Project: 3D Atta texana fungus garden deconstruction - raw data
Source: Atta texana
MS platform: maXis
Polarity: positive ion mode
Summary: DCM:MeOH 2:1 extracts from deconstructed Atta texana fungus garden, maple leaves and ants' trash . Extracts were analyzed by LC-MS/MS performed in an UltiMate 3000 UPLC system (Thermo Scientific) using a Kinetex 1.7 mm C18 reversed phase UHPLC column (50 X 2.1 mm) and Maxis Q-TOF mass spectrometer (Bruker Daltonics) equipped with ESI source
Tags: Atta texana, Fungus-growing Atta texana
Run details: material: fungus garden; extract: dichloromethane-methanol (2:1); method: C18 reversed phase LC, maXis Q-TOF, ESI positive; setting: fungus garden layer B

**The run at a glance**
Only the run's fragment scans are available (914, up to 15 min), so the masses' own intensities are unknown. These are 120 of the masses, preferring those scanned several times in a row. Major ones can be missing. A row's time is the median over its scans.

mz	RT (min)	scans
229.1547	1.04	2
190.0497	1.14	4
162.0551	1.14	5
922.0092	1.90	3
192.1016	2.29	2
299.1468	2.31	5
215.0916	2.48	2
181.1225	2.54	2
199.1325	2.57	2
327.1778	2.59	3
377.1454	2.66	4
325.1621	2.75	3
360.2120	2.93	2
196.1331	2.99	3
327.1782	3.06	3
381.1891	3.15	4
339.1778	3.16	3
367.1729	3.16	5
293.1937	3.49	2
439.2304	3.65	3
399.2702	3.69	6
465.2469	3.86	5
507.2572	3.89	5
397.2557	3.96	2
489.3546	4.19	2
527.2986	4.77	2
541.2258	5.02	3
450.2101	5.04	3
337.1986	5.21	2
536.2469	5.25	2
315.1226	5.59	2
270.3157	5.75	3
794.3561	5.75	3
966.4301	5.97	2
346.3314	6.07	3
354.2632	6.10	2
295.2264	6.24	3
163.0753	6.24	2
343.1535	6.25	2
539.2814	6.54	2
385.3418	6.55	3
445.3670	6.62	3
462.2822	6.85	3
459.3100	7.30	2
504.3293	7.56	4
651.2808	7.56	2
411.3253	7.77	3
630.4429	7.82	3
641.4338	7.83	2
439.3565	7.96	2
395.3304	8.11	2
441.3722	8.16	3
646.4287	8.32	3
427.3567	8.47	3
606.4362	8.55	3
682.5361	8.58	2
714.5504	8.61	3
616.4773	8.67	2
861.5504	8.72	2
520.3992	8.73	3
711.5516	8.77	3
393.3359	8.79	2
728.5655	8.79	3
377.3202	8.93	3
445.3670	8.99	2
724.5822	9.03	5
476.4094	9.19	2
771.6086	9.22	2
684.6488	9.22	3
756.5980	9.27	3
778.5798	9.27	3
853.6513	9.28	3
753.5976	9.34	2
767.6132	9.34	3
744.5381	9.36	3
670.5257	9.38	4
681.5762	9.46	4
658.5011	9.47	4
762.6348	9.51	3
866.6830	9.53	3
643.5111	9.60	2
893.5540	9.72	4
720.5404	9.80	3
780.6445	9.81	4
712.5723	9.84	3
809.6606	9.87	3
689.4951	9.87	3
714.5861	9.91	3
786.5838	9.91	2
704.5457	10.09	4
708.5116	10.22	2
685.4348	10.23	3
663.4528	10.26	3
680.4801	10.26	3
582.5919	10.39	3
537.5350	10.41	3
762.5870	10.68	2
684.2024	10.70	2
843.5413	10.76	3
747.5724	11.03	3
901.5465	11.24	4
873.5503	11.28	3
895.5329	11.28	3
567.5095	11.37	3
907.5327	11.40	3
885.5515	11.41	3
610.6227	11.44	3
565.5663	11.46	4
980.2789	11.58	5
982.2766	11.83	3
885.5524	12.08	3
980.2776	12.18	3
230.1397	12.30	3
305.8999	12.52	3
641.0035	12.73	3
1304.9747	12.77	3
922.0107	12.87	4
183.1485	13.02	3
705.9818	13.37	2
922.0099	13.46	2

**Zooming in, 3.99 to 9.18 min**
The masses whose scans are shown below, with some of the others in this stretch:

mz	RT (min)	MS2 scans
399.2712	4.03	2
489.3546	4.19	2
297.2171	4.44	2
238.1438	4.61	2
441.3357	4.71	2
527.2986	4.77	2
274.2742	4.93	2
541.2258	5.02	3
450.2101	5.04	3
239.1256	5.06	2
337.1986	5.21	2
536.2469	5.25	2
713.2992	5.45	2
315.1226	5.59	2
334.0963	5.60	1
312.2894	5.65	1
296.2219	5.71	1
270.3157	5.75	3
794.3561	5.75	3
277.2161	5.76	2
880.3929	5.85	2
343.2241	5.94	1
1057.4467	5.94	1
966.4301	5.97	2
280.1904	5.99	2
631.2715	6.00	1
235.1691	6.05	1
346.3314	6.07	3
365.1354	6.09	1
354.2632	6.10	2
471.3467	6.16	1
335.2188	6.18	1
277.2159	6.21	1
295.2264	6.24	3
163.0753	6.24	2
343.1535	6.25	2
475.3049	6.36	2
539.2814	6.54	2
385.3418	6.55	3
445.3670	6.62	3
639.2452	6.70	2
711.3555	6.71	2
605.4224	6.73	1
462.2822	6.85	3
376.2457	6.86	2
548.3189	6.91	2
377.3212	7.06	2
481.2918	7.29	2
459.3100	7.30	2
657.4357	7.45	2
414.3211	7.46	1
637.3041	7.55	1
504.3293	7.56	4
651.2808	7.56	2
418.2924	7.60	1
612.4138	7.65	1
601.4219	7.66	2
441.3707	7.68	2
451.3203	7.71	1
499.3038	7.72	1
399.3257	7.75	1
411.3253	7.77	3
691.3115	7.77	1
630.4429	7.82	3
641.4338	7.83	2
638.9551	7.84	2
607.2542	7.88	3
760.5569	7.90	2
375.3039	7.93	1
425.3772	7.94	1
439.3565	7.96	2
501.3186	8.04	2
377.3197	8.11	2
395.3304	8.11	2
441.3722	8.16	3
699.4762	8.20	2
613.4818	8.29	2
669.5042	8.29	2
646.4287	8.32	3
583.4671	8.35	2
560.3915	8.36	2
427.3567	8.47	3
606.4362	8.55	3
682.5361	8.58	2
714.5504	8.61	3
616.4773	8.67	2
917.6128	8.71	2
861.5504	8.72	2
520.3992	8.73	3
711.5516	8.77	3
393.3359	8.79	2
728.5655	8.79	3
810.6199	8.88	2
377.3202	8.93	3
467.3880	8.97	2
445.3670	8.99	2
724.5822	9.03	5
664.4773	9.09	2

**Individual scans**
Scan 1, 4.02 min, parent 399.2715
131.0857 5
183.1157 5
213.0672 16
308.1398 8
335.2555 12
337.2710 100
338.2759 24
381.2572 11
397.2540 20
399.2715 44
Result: Likely formula C20H40O6 ([M+Na]+, ion C20H40NaO6+).
Structure candidates for C20H40O6 [M+Na]+, most likely first:
  3,6,8,11-Tetrahydroxy-16,17-dimethyloctadecanoic acid, CC(C)C(C)CCCCC(O)CCC(O)CC(O)CCC(O)CC(=O)O, p=5%
  none of these, p=95%
Peaks:
  131.0857 C10H11+
  183.1157 C14H15+
  335.2555 C19H36NaO3+
  337.2710 C19H38NaO3+
  399.2715 C20H40NaO6+ precursor

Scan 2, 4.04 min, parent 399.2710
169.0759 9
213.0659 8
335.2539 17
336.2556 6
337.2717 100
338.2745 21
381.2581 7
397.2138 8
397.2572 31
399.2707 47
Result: Ion formula probably C20H40NaO6+. A better scan would help confirm this.
Peaks:
  335.2539 C19H36NaO3+
  337.2717 C19H38NaO3+
  399.2707 C20H40NaO6+ precursor

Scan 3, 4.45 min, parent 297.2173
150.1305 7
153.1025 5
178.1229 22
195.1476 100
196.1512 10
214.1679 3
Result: Ion formula probably C16H29N2O3+. A better scan would help confirm this.

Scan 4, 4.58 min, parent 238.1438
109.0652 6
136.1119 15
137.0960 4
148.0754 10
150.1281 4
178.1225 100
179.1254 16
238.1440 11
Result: Likely formula C13H19NO3 ([M+H]+, ion C13H20NO3+).
Peaks:
  109.0652 C7H9O+
  136.1119 C9H14N+
  148.0754 C9H10NO+
  178.1225 C11H16NO+
  238.1440 C13H20NO3+ precursor

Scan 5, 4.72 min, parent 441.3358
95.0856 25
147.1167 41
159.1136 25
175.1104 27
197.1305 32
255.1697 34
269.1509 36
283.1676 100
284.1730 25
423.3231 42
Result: Composition C29H45O3+; not identified further. Much of the strong signal is not assigned to this ion.

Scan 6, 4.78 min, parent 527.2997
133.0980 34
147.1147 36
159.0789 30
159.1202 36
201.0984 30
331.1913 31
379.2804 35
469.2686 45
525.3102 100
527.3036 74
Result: Unassigned.

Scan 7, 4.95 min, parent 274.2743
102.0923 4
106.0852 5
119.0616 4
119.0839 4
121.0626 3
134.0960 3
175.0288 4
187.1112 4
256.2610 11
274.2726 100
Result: Ion formula probably C16H36NO2+.

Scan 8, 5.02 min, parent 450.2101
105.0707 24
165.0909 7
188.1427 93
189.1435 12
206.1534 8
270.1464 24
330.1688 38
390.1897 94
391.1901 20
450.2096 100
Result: Precursor loses C2H4O2 to 390.1897, C6H12O6 to 270.1464.

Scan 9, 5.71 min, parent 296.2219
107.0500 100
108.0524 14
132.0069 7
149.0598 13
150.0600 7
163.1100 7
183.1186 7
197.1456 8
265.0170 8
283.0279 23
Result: Ion formula probably C17H30NO3+.
Peaks:
  107.0500 C7H7O+
  149.0598 C9H9O2+

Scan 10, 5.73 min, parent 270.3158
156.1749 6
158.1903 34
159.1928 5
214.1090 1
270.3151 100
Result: Composition C18H40N+; not identified further. A better scan would help confirm this.
Peaks:
  156.1749 C10H22N+
  158.1903 C10H24N+
  270.3151 C18H40N+ precursor

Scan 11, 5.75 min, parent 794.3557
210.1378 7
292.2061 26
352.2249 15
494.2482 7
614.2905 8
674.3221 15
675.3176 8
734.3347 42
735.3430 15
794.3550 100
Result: Precursor loses C2H4O2 to 734.3347, C6H12O6 to 614.2905.

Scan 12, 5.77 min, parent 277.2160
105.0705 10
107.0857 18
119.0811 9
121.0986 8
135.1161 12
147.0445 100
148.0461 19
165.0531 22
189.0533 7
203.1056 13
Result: Ion formula probably C18H29O2+.

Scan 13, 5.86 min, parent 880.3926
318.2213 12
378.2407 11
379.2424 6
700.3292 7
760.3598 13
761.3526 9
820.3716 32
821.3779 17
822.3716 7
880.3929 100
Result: Precursor loses C2H4O2 to 820.3716, C6H12O6 to 700.3292.

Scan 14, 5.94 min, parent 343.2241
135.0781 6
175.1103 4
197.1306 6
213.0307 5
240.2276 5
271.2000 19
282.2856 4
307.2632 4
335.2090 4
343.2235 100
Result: Ion formula probably C20H32NaO3+.

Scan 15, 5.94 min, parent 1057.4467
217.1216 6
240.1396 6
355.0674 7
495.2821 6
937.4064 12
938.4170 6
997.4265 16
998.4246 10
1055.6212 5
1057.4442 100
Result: Ion formula probably C48H74NaO24+. A better scan would help confirm this.
Peaks:
  217.1216 C14H17O2+
  355.0674 C15H15O10+
  495.2821 C23H43O11+
  938.4170 C46H66O20+•
  1057.4442 C48H74NaO24+ precursor

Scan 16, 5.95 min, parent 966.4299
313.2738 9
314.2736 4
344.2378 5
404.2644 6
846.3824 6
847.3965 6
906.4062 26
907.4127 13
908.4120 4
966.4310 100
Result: Precursor loses C2H4O2 to 906.4062.

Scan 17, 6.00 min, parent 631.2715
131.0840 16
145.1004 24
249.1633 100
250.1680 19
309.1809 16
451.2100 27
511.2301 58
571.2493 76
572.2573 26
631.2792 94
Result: Precursor loses C2H4O2 to 571.2493, C6H12O6 to 451.2100. By mass alone: 145.1004 C11H13+.

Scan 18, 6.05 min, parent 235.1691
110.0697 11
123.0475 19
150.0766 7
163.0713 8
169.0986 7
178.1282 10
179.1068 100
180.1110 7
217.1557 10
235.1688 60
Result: Tentatively 3,5-Ditert-butyl-4-hydroxybenzaldehyde, CC(C)(C)c1cc(C=O)cc(C(C)(C)C)c1O (C15H22O2, [M+H]+). A better scan would help confirm this.
Structure candidates for C15H22O2 [M+H]+, most likely first:
  3,5-Ditert-butyl-4-hydroxybenzaldehyde, CC(C)(C)c1cc(C=O)cc(C(C)(C)C)c1O, p=68%
  3,5-Di-tert-butylsalicylaldehyde, CC(C)(C)c1cc(C=O)c(O)c(C(C)(C)C)c1, p=17%
  none of these, p=15%
Peaks:
  179.1068 C11H15O2+
  235.1688 C15H23O2+ precursor

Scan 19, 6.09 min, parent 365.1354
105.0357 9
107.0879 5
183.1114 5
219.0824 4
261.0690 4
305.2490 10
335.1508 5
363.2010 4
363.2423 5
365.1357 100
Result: Ion formula probably C20H22NaO5+. A better scan would help confirm this.

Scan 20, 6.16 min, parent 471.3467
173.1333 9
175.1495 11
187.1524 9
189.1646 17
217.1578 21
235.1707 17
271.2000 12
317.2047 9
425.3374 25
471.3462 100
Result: Composition C30H47O4+; not identified further. A better scan would help confirm this.

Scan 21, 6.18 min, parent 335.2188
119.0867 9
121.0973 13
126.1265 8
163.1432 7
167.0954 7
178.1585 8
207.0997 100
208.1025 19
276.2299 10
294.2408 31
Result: Ion formula probably C18H32NaO4+.
Peaks:
  207.0997 C10H16NaO3+

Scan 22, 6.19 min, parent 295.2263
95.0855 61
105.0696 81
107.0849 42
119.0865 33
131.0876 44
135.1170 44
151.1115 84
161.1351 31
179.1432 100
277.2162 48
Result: Likely formula C18H30O3 ([M+H]+, ion C18H31O3+).
Peaks:
  95.0855 C7H11+
  105.0696 C8H9+
  107.0849 C8H11+
  135.1170 C10H15+
  151.1115 C10H15O+
  179.1432 C12H19O+
  277.2162 C18H29O2+

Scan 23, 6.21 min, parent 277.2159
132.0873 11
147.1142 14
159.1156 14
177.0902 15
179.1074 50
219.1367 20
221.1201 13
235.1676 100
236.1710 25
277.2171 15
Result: Ion formula probably C18H29O2+.

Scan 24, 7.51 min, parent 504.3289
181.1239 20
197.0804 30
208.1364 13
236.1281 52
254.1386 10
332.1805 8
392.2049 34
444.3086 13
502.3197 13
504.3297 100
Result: Ion formula probably C27H47NNaO6+. A better scan would help confirm this.
Peaks:
  197.0804 C10H13O4+
  236.1281 C13H18NO3+
  254.1386 C13H20NO4+
  392.2049 C19H31NNaO6+
  444.3086 C25H43NNaO4+
  504.3297 C27H47NNaO6+ precursor

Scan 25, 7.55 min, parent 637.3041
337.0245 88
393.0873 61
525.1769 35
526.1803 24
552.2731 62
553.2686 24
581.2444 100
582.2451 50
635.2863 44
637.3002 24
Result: Unknown.

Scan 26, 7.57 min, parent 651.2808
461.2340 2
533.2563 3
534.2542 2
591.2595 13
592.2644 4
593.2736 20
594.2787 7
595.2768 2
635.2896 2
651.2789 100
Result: Ion formula probably C37H39N4O7+. A better scan would help confirm this.
Peaks:
  533.2563 C33H33N4O3+
  591.2595 C35H35N4O5+
  593.2736 C35H37N4O5+
  651.2789 C37H39N4O7+ precursor

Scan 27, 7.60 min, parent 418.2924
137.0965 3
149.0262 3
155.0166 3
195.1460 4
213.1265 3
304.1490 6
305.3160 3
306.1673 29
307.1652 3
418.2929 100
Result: By mass alone: 137.0965 C9H13O+.

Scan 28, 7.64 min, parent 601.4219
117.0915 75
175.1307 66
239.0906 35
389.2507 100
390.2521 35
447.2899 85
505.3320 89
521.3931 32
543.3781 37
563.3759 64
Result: Ion formula probably C40H57O4+. A better scan would help confirm this.

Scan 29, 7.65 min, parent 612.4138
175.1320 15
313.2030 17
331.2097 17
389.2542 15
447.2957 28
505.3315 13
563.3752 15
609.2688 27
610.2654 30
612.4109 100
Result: Unassigned.

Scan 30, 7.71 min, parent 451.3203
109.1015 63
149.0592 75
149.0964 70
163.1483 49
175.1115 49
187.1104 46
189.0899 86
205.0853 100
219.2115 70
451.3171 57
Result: By mass alone: 163.1483 C12H19+, 149.0964 C10H13O+, 109.1015 C8H13+.

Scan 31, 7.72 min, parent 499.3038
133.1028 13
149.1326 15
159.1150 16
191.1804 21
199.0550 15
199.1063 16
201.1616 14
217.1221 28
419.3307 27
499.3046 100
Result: Ion formula probably C28H44NaO6+. A better scan would help confirm this.

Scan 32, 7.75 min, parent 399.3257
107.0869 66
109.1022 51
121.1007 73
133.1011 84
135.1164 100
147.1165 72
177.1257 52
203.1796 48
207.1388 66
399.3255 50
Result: Ion formula probably C27H43O2+.
Peaks:
  121.1007 C9H13+
  133.1011 C10H13+
  135.1164 C10H15+
  147.1165 C11H15+
  203.1796 C15H23+
  207.1388 C13H19O2+
  399.3255 C27H43O2+ precursor

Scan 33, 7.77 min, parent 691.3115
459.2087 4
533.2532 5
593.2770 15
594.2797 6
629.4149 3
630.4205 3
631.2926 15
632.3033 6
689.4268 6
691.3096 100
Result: Precursor loses C2H4O2 to 631.2926.

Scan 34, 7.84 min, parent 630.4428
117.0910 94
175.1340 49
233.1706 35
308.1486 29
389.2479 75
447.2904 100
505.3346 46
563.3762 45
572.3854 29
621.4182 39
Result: By mass alone: 117.0910 C6H13O2+.

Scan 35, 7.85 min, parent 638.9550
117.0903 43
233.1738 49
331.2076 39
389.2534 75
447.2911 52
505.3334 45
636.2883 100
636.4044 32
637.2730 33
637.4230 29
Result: Unknown.

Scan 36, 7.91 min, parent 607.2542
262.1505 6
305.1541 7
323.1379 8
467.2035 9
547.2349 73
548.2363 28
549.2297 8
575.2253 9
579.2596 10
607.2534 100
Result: Ion formula probably C35H35N4O6+.
Peaks:
  305.1541 C21H21O2+
  323.1379 C19H19N2O3+
  467.2035 C25H29N3O6+•
  547.2349 C33H31N4O4+
  579.2596 C34H35N4O5+
  607.2534 C35H35N4O6+ precursor

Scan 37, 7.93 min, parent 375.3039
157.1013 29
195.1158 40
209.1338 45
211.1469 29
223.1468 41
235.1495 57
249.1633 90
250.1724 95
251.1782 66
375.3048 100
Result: Ion formula probably C28H39+. A better scan would help confirm this.
Peaks:
  157.1013 C12H13+
  195.1158 C15H15+
  211.1469 C16H19+
  223.1468 C17H19+
  249.1633 C19H21+
  250.1724 C19H22+•
  251.1782 C19H23+
  375.3048 C28H39+ precursor

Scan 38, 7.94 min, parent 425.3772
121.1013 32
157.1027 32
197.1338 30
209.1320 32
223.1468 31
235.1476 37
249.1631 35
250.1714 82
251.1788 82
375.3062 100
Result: Composition C30H49O+; not identified further. A better scan would help confirm this. Much of the strong signal is not assigned to this ion.

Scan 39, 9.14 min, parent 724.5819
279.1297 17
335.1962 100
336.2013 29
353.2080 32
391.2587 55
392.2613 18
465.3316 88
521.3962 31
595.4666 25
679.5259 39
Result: Precursor loses C2H7N to 679.5259.

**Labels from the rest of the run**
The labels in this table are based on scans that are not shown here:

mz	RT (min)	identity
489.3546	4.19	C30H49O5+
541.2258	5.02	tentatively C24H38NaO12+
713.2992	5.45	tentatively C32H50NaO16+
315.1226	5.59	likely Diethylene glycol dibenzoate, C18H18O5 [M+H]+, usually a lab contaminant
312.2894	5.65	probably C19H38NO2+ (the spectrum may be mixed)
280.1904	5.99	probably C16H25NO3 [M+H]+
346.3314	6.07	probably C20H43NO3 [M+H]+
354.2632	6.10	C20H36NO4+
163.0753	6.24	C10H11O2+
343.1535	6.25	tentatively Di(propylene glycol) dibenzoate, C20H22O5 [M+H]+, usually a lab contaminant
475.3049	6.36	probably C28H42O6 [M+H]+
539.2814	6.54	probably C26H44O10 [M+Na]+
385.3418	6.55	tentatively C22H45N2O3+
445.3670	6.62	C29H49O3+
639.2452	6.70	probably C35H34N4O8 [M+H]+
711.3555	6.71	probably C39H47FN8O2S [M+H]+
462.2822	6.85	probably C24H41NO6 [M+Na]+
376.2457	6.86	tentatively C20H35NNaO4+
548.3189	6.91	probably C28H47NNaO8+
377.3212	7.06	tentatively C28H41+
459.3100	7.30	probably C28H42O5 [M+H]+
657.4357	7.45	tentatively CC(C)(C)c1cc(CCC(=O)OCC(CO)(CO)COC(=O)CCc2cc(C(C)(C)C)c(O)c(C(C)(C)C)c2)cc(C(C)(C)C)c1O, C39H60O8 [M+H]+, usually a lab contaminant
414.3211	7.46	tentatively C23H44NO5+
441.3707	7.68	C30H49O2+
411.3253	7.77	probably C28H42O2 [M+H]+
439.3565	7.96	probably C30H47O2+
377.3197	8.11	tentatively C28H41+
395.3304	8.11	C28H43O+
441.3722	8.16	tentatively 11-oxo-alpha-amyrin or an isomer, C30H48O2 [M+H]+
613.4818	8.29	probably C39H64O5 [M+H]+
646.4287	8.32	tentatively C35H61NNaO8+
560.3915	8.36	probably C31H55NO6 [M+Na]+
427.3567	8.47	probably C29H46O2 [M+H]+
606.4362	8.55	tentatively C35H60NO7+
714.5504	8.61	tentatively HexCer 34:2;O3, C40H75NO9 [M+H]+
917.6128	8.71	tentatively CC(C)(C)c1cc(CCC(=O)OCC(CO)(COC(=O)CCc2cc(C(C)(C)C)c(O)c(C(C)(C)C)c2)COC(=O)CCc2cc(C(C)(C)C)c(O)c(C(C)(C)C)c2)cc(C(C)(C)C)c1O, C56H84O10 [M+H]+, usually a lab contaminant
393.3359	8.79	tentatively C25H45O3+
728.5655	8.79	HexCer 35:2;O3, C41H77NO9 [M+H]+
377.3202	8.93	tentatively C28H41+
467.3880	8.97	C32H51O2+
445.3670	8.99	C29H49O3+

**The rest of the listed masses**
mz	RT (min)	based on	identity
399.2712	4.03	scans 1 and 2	probably C20H40O6 [M+Na]+
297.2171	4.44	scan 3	tentatively C16H29N2O3+
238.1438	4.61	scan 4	probably C13H19NO3 [M+H]+
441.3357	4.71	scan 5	probably C29H45O3+ (the spectrum may be mixed)
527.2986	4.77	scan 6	unassigned
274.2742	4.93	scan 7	tentatively C16H36NO2+
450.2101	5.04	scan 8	unassigned
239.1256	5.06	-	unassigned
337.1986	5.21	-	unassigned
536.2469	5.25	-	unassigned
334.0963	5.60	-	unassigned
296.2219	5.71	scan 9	tentatively C17H30NO3+
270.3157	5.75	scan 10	probably C18H40N+
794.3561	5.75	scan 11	unassigned
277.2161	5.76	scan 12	tentatively C18H29O2+
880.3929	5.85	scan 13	unassigned
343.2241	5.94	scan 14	tentatively C20H32NaO3+
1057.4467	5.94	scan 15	tentatively C48H74NaO24+
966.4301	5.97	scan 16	unassigned
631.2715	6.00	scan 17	unassigned
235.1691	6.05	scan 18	tentatively 3,5-Ditert-butyl-4-hydroxybenzaldehyde, C15H22O2 [M+H]+, usually a lab contaminant
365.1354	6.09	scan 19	tentatively C20H22NaO5+
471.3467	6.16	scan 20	probably C30H47O4+
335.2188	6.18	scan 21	tentatively C18H32NaO4+
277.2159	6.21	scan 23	tentatively C18H29O2+
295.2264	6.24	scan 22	probably C18H30O3 [M+H]+
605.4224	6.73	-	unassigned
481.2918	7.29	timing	probably [M+Na]+ of the molecule that gives 459.3100 (C28H42O5)
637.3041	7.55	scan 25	unassigned
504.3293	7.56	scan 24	tentatively C27H47NNaO6+
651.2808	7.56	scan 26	tentatively C37H39N4O7+
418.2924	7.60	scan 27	unassigned
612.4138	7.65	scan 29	unassigned
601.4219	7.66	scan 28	tentatively C40H57O4+
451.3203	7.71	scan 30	unassigned
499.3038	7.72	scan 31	tentatively C28H44NaO6+
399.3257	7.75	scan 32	tentatively C27H43O2+
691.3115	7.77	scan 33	unassigned
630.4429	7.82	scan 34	unassigned
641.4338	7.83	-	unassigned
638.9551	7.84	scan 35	unassigned
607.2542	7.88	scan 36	tentatively C35H35N4O6+
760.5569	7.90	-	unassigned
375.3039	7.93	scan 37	tentatively C28H39+
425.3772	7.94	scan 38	probably C30H49O+ (the spectrum may be mixed)
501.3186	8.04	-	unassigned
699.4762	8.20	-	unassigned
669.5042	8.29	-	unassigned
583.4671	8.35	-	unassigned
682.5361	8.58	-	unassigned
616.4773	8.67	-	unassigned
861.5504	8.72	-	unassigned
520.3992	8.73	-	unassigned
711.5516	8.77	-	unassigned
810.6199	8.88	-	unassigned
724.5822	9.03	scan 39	unassigned
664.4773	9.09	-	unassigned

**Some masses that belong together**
- At 7.30 min, 2 masses probably come from one molecule, C28H42O5: 459.3100 [M+H]+ and 481.2918 [M+Na]+.